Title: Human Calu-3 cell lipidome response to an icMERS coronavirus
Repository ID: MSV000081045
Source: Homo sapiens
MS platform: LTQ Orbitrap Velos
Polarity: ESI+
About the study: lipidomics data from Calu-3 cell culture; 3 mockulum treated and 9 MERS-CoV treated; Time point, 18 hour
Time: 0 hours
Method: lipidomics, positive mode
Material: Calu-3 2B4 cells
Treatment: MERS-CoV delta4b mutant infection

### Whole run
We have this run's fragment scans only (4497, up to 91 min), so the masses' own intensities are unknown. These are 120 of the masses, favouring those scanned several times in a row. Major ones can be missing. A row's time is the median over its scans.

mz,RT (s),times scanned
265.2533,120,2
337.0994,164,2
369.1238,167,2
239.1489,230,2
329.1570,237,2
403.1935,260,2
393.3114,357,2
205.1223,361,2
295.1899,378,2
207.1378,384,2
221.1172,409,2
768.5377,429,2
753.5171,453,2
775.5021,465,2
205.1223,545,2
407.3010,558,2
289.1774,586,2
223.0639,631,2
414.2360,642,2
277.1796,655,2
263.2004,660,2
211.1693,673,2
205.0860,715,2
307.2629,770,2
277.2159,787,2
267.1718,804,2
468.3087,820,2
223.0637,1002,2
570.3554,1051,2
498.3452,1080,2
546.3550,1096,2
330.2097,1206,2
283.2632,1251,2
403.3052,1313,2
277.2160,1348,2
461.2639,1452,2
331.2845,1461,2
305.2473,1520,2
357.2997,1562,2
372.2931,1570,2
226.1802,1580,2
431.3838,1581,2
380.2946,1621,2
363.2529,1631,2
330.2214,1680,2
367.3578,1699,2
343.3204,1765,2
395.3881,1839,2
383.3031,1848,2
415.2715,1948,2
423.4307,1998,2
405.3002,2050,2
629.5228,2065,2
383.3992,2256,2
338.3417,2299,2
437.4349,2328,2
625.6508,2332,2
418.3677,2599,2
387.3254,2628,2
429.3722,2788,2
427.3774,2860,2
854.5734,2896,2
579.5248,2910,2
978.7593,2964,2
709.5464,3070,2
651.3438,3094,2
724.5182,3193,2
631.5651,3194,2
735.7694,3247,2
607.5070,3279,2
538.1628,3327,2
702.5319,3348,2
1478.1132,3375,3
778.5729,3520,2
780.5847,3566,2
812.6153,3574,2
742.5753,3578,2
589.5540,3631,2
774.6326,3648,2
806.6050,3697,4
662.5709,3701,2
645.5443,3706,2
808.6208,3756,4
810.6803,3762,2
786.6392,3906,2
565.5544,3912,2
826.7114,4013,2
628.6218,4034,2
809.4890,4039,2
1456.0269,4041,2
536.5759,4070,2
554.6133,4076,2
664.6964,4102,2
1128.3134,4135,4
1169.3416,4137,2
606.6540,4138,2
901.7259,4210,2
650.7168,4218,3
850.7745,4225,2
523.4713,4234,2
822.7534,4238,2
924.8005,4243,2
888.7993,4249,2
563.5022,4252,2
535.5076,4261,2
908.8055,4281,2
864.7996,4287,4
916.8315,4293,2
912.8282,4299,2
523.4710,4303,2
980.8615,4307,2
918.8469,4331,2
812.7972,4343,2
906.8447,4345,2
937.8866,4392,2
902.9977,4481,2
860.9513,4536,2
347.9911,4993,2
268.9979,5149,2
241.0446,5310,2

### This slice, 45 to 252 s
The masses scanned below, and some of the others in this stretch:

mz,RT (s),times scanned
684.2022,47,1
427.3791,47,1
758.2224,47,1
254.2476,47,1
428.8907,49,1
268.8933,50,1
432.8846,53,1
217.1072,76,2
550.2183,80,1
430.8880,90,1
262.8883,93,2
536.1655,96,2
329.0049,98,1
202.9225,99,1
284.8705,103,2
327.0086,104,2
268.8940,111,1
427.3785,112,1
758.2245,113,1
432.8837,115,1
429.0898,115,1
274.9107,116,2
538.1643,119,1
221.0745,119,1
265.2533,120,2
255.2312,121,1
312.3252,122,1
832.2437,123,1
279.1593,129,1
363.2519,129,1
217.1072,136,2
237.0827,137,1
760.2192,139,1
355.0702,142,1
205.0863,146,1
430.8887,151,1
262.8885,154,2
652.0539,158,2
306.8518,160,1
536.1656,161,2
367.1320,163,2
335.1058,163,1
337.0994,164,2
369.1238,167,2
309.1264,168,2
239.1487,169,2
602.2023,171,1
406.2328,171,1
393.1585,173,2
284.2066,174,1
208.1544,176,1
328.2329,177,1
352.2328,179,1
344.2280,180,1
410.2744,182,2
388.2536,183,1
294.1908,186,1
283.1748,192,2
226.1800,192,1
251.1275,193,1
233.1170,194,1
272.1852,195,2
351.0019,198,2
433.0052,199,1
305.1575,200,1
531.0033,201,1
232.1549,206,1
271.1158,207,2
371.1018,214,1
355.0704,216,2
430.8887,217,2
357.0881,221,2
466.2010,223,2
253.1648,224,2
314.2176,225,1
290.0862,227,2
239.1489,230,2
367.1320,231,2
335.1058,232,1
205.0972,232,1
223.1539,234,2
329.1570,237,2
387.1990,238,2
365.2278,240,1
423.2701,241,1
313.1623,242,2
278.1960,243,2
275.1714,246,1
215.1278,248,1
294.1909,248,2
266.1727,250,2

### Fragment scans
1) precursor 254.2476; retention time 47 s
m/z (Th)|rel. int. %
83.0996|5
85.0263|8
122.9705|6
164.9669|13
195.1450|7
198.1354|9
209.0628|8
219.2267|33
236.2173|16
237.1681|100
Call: Composition C16H32NO+; not identified further. This scan alone may not settle the call. Much of the strong signal is not assigned to this ion.

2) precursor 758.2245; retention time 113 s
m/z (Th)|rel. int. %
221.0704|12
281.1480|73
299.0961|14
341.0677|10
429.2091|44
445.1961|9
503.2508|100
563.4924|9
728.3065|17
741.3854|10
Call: Tentative composition C36H40NO17+. This scan alone may not settle the call.
Peak formulas, by exact mass:
  m/z 429.2091 C31H27NO+•
  m/z 341.0677 C21H11NO4+•
  m/z 299.0961 C10H19O10+

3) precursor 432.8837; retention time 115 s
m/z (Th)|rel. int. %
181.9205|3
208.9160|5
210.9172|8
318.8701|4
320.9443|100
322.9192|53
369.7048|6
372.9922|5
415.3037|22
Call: Reads as inorganic or metal-containing ion. This scan alone may not settle the call.

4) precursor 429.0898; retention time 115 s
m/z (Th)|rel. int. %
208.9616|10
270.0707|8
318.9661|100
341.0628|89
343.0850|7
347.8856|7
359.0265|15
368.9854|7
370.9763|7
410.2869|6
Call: Reads as siloxane background ion. This scan alone may not settle the call.

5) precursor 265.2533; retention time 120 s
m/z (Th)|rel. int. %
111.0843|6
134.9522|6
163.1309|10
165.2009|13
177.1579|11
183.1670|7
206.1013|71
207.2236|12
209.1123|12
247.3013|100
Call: Tentative composition C18H33O+. This scan alone may not settle the call. Much of the strong signal is not assigned to this ion.

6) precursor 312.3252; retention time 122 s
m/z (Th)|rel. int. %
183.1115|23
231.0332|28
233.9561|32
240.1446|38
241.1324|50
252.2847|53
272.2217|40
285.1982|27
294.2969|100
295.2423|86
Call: Tentative composition C20H42NO+. This scan alone may not settle the call. Much of the strong signal is not assigned to this ion.

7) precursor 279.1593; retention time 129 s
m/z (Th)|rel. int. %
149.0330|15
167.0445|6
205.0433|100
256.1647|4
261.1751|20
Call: Tentative composition C16H23O4+. This scan alone may not settle the call. Much of the strong signal is not assigned to this ion.

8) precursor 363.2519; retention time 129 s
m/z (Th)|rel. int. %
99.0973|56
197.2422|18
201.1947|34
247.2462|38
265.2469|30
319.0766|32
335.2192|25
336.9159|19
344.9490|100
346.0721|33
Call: Tentative composition C22H35O4+. This scan alone may not settle the call. Much of the strong signal is not assigned to this ion.

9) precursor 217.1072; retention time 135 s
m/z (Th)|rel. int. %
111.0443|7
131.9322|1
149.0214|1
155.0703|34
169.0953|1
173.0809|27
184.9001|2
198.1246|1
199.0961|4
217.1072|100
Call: Tentative composition C10H17O5+. The call may need more than this one scan.
Peak formulas, by exact mass:
  m/z 217.1072 C10H17O5+ (precursor)
  m/z 199.0961 C10H15O4+
  m/z 173.0809 C8H13O4+
  m/z 155.0703 C8H11O3+
  m/z 111.0443 C6H7O2+
Chance of each structure:
  bis(2-hydroxyethyl) hexanedioate, O=C(CCCCC(=O)OCCO)OCCO as [M+H-H2O]+ 9%
  Lactone G (AA-DEG), O=C1CCCCC(=O)OCCOCCO1 as [M+H]+ 9%
  6-[2-(2-hydroxyethoxy)ethoxy]-6-oxohexanoic acid, O=C(O)CCCCC(=O)OCCOCCO as [M+H-H2O]+ 6%
  not listed 76%

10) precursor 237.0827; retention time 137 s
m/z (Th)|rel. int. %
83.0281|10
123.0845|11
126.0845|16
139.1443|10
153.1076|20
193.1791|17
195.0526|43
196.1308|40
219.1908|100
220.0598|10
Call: Reads as inorganic or metal-containing ion. This scan alone may not settle the call.

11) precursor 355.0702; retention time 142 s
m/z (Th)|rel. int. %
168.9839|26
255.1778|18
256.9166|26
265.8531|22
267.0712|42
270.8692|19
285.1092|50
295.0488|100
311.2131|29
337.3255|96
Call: Reads as siloxane background ion. This scan alone may not settle the call.

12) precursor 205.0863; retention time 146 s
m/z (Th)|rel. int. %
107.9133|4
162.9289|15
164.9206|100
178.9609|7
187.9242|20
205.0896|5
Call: Reads as inorganic or metal-containing ion.

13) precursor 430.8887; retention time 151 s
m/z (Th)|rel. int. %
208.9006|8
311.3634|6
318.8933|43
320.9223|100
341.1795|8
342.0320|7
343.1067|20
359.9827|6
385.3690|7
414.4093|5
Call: Reads as inorganic or metal-containing ion. This scan alone may not settle the call.

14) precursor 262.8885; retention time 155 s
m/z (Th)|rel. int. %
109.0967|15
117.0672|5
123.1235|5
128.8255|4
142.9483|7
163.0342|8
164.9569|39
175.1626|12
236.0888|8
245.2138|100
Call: Reads as inorganic or metal-containing ion. This scan alone may not settle the call.

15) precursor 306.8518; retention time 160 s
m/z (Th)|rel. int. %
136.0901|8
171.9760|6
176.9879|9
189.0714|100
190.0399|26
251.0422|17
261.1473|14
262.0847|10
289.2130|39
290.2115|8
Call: Reads as inorganic or metal-containing ion. This scan alone may not settle the call.

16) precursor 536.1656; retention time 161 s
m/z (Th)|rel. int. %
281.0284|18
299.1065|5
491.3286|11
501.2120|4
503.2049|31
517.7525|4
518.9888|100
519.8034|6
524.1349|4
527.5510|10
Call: Reads as siloxane background ion. This scan alone may not settle the call.

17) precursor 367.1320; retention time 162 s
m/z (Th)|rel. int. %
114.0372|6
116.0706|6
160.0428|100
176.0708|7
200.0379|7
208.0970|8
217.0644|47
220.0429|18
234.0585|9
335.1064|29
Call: Likely COC(=O)C(NC(=O)Cc1ccccc1)C1NC(C(=O)O)C(C)(C)S1 (C17H22N2O5S, [M+H]+). Class: Carboxylic acids and derivatives.
Peak formulas, by exact mass:
  m/z 335.1064 C16H19N2O4S+
  m/z 234.0585 C12H12NO2S+
  m/z 220.0429 C11H10NO2S+
  m/z 208.0970 C11H14NO3+ (piece *C(NC(=O)Cc1ccccc1)C(=O)OC)
  m/z 200.0379 C8H10NO3S+
  m/z 176.0708 C10H10NO2+
  m/z 160.0428 C6H10NO2S+ (piece *C1NC(C(=O)O)C(C)(C)S1)
  m/z 116.0706 C5H10NO2+
  m/z 114.0372 C5H8NS+
Chance of each structure for C17H22N2O5S [M+H]+:
  COC(=O)C(NC(=O)Cc1ccccc1)C1NC(C(=O)O)C(C)(C)S1 72%
  not listed 28%

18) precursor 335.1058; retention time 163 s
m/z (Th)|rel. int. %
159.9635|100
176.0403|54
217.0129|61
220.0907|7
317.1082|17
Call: Tentative composition C16H19N2O4S+. This scan alone may not settle the call. Much of the strong signal is not assigned to this ion.

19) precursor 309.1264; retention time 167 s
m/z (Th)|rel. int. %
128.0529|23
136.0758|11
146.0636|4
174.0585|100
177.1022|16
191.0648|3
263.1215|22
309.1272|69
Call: Likely benzylpenilloic acid, CC1(C)SC(CNC(=O)Cc2ccccc2)NC1C(=O)O (C15H20N2O3S, [M+H]+). Class: Carboxylic acids and derivatives.
Peak formulas, by exact mass:
  m/z 309.1272 C15H21N2O3S+ (precursor)
  m/z 263.1215 C14H19N2OS+
  m/z 177.1022 C10H13N2O+
  m/z 174.0585 C7H12NO2S+ (piece *CC1NC(C(=O)O)C(C)(C)S1)
  m/z 146.0636 C6H12NOS+
  m/z 136.0758 C8H10NO+ (piece *NC(=O)Cc1ccccc1)
  m/z 128.0529 C6H10NS+
Chance of each structure for C15H20N2O3S [M+H]+:
  benzylpenilloic acid, CC1(C)SC(CNC(=O)Cc2ccccc2)NC1C(=O)O 78%
  not listed 22%

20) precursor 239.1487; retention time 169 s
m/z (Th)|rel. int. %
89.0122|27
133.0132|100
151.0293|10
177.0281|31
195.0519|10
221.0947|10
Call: Composition C10H23O6+; not identified further. This scan alone may not settle the call. Much of the strong signal is not assigned to this ion.

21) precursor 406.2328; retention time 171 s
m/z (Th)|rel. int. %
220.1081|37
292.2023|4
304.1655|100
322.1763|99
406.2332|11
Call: Ion C21H32N3O5+; neutral C21H31N3O5, RDBE 8; structure open.
Peak formulas, by exact mass:
  m/z 406.2332 C21H32N3O5+ (precursor)
  m/z 322.1763 C16H24N3O4+
  m/z 304.1655 C16H22N3O3+
  m/z 220.1081 C11H14N3O2+

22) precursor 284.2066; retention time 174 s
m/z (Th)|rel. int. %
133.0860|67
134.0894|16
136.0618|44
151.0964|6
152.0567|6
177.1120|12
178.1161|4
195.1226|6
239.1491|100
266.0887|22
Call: Tentative composition C12H30NO6+.
Peak formulas, by exact mass:
  m/z 239.1491 C10H23O6+
  m/z 195.1226 C8H19O5+
  m/z 151.0964 C6H15O4+
  m/z 133.0860 C6H13O3+

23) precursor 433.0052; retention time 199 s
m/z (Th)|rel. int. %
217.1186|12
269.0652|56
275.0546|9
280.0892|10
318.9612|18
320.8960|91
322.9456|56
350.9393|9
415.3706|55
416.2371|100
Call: Reads as inorganic or metal-containing ion. This scan alone may not settle the call.

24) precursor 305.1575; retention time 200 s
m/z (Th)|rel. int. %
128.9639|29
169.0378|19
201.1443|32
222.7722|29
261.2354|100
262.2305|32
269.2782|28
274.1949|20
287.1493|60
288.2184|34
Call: Tentative composition C12H26NaO7+. Another ion of the same compound would help confirm this. Much of the strong signal is not assigned to this ion.

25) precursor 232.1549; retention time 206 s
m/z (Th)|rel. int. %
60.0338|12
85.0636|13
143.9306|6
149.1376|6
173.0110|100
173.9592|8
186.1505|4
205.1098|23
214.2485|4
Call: Tentative composition C11H22NO4+. This scan alone may not settle the call. Much of the strong signal is not assigned to this ion.

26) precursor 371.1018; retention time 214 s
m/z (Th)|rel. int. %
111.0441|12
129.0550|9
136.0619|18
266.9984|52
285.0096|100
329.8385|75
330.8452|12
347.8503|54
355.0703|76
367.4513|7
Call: Reads as siloxane background ion.

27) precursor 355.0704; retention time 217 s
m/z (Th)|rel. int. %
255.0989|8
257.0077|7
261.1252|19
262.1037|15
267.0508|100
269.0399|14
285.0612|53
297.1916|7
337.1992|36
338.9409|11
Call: Reads as siloxane background ion. This scan alone may not settle the call.

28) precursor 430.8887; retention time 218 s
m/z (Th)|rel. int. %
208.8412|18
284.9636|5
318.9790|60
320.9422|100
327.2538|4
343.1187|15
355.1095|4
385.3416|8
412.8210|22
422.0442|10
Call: Reads as inorganic or metal-containing ion. This scan alone may not settle the call.

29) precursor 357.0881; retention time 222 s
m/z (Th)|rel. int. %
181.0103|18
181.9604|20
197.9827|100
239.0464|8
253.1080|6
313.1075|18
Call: [M+Na]+ of C16H18N2O4S; probably Penicillin G, CC1(C)SC2C(NC(=O)Cc3ccccc3)C(=O)N2C1C(=O)O or a near isomer. Class: Peptidomimetics. This scan alone may not settle the call.
Peak formulas, by exact mass:
  m/z 239.0464 C8H12N2NaO3S+
  m/z 197.9827 C5H5NNaO4S+

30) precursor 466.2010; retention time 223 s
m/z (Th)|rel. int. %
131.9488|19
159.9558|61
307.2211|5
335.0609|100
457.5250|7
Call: Tentative composition C22H32N3O6S+. This scan alone may not settle the call.

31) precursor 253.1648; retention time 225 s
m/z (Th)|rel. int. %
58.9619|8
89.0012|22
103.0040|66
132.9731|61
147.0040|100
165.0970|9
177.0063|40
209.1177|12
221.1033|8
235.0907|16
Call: Composition C11H25O6+; not identified further. This scan alone may not settle the call. Much of the strong signal is not assigned to this ion.

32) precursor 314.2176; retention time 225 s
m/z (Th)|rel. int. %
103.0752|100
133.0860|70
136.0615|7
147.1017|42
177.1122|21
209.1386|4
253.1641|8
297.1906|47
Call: Tentatively hexaethylene glycol monomethyl ether, COCCOCCOCCOCCOCCOCCO (C13H28O7, [M+NH4]+).
Peak formulas, by exact mass:
  m/z 297.1906 C13H29O7+
  m/z 253.1641 C11H25O6+
  m/z 147.1017 C7H15O3+
  m/z 133.0860 C6H13O3+
  m/z 103.0752 C5H11O2+
Chance of each structure for C13H28O7 [M+NH4]+:
  hexaethylene glycol monomethyl ether, COCCOCCOCCOCCOCCOCCO 67%
  not listed 33%

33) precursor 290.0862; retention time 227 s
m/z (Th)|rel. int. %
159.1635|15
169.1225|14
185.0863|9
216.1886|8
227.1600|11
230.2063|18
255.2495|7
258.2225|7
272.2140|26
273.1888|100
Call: Tentative composition C10H13N5NaO4+. Another ion of the same compound would help confirm this. Much of the strong signal is not assigned to this ion.

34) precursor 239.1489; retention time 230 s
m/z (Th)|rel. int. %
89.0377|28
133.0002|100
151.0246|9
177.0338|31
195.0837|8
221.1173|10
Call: Composition C10H23O6+; not identified further. This scan alone may not settle the call. Much of the strong signal is not assigned to this ion.

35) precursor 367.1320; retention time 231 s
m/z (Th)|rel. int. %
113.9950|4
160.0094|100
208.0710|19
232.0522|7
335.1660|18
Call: Tentatively COC(=O)C(NC(=O)Cc1ccccc1)C1NC(C(=O)O)C(C)(C)S1 (C17H22N2O5S, [M+H]+). This scan alone may not settle the call.
Chance of each structure for C17H22N2O5S [M+H]+:
  COC(=O)C(NC(=O)Cc1ccccc1)C1NC(C(=O)O)C(C)(C)S1 67%
  not listed 33%

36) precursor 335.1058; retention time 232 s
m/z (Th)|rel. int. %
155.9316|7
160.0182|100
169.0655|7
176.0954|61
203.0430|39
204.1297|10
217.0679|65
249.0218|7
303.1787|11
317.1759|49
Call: Tentative composition C16H19N2O4S+.
Peak formulas, by exact mass:
  m/z 249.0218 C12H9O4S+
  m/z 217.0679 C13H13OS+
  m/z 176.0954 C10H12N2O+•
  m/z 169.0655 C12H9O+

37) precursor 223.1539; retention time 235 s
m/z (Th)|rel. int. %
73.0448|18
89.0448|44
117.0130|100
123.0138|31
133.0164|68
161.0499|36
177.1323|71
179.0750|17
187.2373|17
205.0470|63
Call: Composition C10H23O5+; not identified further. This scan alone may not settle the call. Much of the strong signal is not assigned to this ion.

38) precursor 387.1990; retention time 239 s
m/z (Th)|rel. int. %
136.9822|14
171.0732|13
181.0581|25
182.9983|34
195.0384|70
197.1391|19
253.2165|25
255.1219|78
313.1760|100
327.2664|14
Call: Tentative composition C17H32NaO8+. This scan alone may not settle the call. Much of the strong signal is not assigned to this ion.

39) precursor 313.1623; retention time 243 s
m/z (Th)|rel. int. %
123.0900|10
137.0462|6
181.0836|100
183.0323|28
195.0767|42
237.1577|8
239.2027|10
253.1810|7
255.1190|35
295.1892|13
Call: Tentative composition C14H26NaO6+. This scan alone may not settle the call.

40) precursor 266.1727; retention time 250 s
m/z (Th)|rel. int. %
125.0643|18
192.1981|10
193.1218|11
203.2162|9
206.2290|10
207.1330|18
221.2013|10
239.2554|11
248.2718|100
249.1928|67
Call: Tentative composition C13H25NNaO3+. Another ion of the same compound would help confirm this. Much of the strong signal is not assigned to this ion.

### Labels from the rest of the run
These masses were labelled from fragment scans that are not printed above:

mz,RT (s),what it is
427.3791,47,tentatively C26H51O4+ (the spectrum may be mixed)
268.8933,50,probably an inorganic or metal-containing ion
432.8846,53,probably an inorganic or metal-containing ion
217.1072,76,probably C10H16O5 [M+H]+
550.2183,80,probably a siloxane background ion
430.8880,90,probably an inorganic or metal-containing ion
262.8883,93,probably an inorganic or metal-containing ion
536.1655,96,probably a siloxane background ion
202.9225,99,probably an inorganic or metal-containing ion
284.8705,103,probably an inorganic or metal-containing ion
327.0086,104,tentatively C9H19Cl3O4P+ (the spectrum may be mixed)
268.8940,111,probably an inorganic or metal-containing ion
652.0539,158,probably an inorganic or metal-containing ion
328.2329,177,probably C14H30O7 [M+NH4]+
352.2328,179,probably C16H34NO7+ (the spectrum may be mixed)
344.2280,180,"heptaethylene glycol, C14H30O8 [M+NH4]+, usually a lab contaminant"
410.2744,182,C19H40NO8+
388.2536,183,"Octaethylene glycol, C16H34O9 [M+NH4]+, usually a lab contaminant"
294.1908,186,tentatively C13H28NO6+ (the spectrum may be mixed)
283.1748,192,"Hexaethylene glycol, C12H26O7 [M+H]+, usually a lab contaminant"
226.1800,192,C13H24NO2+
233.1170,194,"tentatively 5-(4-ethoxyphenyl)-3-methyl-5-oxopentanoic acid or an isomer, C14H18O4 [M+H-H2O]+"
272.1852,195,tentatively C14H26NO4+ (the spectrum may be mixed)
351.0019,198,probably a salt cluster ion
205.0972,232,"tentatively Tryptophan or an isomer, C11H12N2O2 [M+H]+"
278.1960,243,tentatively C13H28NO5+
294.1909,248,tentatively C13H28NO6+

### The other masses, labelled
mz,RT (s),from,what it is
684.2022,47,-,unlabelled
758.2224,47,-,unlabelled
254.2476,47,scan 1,probably C16H32NO+ (the spectrum may be mixed)
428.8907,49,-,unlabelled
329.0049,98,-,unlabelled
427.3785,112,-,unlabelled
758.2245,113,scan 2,tentatively C36H40NO17+
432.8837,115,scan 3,probably an inorganic or metal-containing ion
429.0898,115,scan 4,probably a siloxane background ion
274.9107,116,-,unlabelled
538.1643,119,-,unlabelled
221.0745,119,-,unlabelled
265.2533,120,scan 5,tentatively C18H33O+ (the spectrum may be mixed)
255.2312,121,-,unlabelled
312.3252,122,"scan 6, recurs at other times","tentatively C20H42NO+ (the spectrum may be mixed) (perhaps background, or a peak's tail)"
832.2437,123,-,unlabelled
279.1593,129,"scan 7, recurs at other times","tentatively C16H23O4+ (the spectrum may be mixed) (perhaps background, or a peak's tail)"
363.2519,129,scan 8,tentatively C22H35O4+ (the spectrum may be mixed)
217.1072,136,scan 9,tentatively C10H17O5+
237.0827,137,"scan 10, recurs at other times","probably an inorganic or metal-containing ion (perhaps background, or a peak's tail)"
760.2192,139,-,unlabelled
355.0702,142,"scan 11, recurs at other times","probably a siloxane background ion (perhaps background, or a peak's tail)"
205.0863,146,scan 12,probably an inorganic or metal-containing ion
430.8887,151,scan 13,probably an inorganic or metal-containing ion
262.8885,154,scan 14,probably an inorganic or metal-containing ion
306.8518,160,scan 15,probably an inorganic or metal-containing ion
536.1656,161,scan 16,probably a siloxane background ion
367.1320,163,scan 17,"likely COC(=O)C(NC(=O)Cc1ccccc1)C1NC(C(=O)O)C(C)(C)S1, C17H22N2O5S [M+H]+"
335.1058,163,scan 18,tentatively C16H19N2O4S+ (the spectrum may be mixed)
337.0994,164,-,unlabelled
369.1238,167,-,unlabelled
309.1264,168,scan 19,"likely benzylpenilloic acid, C15H20N2O3S [M+H]+"
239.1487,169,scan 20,probably C10H23O6+ (the spectrum may be mixed)
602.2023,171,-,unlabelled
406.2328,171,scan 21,C21H32N3O5+
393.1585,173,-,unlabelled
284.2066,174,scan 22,tentatively C12H30NO6+
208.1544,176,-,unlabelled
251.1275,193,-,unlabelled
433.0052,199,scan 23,probably an inorganic or metal-containing ion
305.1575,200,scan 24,tentatively C12H26NaO7+ (the spectrum may be mixed)
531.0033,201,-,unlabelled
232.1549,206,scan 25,tentatively C11H22NO4+ (the spectrum may be mixed)
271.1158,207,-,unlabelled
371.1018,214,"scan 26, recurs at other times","probably a siloxane background ion (perhaps background, or a peak's tail)"
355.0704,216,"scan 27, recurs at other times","probably a siloxane background ion (perhaps background, or a peak's tail)"
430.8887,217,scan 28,probably an inorganic or metal-containing ion
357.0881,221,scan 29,"likely Penicillin G or an isomer, C16H18N2O4S [M+Na]+"
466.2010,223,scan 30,tentatively C22H32N3O6S+
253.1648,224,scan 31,probably C11H25O6+ (the spectrum may be mixed)
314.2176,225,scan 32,"tentatively hexaethylene glycol monomethyl ether, C13H28O7 [M+NH4]+, usually a lab contaminant"
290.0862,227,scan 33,tentatively C10H13N5NaO4+ (the spectrum may be mixed)
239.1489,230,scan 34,probably C10H23O6+ (the spectrum may be mixed)
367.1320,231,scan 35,"tentatively COC(=O)C(NC(=O)Cc1ccccc1)C1NC(C(=O)O)C(C)(C)S1, C17H22N2O5S [M+H]+"
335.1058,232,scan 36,tentatively C16H19N2O4S+
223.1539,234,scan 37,probably C10H23O5+ (the spectrum may be mixed)
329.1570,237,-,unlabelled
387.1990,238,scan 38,tentatively C17H32NaO8+ (the spectrum may be mixed)
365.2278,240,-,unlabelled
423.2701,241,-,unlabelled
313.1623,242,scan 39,tentatively C14H26NaO6+
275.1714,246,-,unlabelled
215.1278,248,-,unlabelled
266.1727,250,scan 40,tentatively C13H25NNaO3+ (the spectrum may be mixed)